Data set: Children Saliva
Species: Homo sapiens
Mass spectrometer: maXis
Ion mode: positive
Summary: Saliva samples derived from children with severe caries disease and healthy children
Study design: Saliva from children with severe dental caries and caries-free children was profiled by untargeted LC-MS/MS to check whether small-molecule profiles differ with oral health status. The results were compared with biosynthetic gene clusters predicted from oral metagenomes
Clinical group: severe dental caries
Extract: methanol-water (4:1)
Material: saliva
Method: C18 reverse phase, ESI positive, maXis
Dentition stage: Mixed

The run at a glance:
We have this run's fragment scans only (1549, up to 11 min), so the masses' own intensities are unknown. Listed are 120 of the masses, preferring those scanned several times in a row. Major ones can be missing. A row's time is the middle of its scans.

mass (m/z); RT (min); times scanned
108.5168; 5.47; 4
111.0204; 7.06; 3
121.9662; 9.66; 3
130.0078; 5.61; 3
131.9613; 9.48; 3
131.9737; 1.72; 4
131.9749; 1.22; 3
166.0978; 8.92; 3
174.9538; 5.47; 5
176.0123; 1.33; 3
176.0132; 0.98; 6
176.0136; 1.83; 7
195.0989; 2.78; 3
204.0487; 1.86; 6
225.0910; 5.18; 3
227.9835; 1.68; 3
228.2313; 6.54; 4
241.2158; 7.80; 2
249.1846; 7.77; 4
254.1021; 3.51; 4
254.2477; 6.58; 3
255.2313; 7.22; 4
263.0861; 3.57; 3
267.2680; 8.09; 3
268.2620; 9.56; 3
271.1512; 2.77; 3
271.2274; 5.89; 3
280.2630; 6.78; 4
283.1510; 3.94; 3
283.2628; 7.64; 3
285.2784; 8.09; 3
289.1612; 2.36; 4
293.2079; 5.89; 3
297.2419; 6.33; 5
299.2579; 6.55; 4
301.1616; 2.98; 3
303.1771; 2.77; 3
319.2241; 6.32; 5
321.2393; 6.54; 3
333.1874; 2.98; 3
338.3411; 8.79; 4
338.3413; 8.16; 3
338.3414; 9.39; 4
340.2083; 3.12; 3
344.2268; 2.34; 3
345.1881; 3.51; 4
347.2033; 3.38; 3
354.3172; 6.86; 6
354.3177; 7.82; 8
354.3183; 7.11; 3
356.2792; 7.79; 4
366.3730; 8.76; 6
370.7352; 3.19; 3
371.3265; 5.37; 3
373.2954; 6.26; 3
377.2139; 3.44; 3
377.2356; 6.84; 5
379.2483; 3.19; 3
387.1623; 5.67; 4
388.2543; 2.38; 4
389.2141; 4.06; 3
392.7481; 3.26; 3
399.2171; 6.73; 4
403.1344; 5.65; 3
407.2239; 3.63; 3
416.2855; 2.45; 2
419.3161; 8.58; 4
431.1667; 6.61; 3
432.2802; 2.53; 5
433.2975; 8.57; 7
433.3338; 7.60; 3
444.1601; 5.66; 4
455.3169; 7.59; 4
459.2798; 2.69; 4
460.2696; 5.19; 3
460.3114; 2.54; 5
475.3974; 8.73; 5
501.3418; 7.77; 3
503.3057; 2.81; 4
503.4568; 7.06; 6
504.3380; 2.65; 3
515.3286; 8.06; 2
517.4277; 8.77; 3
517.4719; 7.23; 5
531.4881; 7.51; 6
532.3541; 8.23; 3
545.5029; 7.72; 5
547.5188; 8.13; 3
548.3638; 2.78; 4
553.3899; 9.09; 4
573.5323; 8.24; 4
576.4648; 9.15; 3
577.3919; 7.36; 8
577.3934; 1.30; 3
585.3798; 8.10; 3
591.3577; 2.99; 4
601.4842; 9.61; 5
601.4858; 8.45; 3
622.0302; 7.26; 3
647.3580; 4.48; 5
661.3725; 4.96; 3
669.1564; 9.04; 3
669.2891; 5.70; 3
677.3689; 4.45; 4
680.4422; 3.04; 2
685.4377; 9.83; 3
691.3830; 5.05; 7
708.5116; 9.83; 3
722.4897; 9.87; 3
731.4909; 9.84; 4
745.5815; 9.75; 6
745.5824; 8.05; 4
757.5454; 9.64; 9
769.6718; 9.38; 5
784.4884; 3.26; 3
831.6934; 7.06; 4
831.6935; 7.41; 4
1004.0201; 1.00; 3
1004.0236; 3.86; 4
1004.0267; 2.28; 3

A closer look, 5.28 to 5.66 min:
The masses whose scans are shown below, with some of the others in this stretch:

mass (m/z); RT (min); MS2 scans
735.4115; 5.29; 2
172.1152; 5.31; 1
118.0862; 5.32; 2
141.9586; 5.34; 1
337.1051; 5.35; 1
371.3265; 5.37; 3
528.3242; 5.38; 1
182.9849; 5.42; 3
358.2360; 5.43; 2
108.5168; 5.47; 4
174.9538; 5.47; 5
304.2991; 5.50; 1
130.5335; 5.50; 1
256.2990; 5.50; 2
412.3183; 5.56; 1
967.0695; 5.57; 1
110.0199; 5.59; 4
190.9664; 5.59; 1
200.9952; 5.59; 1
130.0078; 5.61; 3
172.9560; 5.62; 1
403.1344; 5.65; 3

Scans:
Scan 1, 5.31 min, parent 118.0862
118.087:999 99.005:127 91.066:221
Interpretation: Tentative composition C5H12NO2+. A better scan would help confirm this.

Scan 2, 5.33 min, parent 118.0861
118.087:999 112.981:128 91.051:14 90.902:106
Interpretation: Composition C5H12NO2+; not identified further.

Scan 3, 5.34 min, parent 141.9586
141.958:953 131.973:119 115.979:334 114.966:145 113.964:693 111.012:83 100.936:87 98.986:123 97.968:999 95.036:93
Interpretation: Reads as inorganic or metal-containing ion.

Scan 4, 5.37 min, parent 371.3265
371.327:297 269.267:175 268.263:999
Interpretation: Composition C21H43N2O3+; not identified further.
Peaks:
- m/z 268.263 C17H34NO+
- m/z 371.327 precursor

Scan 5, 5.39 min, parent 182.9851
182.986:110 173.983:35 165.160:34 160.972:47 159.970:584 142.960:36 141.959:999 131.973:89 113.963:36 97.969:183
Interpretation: Reads as inorganic or metal-containing ion.

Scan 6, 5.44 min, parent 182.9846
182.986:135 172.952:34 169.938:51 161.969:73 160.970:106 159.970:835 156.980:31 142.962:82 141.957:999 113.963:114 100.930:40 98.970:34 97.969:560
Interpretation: Reads as inorganic or metal-containing ion.

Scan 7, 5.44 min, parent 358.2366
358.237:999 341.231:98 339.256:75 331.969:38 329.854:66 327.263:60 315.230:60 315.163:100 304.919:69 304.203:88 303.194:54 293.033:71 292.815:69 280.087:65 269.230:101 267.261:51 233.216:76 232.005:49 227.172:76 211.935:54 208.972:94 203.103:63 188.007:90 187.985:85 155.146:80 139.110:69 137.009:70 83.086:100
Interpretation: Losses from the precursor: HNCO to 315.230, 3 H2O to 304.203. Fragments with one fitting formula: 83.086 C6H11+. Formula: undetermined. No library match.

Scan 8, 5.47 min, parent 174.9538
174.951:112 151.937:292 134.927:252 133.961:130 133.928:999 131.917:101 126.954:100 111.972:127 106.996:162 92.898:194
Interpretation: Reads as inorganic or metal-containing ion.

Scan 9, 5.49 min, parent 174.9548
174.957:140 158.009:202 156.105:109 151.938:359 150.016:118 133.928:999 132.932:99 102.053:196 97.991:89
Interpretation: Reads as inorganic or metal-containing ion. A better scan would help confirm this.

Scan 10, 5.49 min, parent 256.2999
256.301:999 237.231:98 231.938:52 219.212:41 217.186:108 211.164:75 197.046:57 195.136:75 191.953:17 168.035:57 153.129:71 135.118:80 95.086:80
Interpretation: Tentative composition C17H38N+. A better scan would help confirm this.

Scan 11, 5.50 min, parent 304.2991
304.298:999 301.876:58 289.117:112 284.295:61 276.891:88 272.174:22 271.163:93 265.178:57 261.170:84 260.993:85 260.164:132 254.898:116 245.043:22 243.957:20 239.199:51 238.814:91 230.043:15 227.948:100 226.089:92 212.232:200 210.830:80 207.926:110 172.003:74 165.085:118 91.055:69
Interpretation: Tentative composition C21H38N+.

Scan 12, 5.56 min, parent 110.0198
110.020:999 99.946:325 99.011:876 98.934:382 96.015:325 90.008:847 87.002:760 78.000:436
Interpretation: Reads as inorganic or metal-containing ion. A better scan would help confirm this.

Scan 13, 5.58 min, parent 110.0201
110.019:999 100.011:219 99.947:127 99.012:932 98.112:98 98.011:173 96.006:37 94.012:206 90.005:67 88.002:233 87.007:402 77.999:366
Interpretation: Reads as inorganic or metal-containing ion. A better scan would help confirm this.

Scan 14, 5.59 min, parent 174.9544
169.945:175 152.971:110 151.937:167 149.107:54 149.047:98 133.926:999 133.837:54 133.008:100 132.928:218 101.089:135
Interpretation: Reads as inorganic or metal-containing ion.

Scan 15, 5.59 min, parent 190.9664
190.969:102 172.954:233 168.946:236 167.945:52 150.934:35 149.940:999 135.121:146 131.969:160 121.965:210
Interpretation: Tentative composition C7H5Cl2O2+. Much of the strong signal is not assigned to this ion.

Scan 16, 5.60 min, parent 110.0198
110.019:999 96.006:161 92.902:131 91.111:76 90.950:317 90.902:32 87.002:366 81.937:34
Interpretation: Reads as inorganic or metal-containing ion. A better scan would help confirm this.

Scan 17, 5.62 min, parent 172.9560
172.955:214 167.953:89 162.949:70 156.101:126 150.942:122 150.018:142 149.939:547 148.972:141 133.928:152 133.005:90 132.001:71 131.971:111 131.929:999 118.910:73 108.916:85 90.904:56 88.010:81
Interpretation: Reads as inorganic or metal-containing ion.

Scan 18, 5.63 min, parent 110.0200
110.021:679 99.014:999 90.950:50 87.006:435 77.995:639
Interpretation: Reads as inorganic or metal-containing ion. A better scan would help confirm this.

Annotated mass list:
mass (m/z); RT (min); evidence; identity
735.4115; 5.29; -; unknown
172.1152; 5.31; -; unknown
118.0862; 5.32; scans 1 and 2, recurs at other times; tentatively C5H12NO2+ (perhaps background, or a peak's tail)
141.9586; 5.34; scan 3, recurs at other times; probably an inorganic or metal-containing ion (perhaps background, or a peak's tail)
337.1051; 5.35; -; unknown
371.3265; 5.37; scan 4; C21H43N2O3+
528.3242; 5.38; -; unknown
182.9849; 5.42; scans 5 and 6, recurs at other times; probably an inorganic or metal-containing ion (perhaps background, or a peak's tail)
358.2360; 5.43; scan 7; unknown
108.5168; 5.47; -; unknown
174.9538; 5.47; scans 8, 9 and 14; probably an inorganic or metal-containing ion
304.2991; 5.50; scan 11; tentatively C21H38N+
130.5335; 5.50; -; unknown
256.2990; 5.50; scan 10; tentatively C17H38N+
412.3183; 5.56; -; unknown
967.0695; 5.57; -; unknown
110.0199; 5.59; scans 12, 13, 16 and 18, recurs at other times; probably an inorganic or metal-containing ion (perhaps background, or a peak's tail)
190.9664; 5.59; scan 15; tentatively C7H5Cl2O2+ (the spectrum may be mixed)
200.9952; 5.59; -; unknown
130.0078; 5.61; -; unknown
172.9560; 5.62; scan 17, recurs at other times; probably an inorganic or metal-containing ion (perhaps background, or a peak's tail)
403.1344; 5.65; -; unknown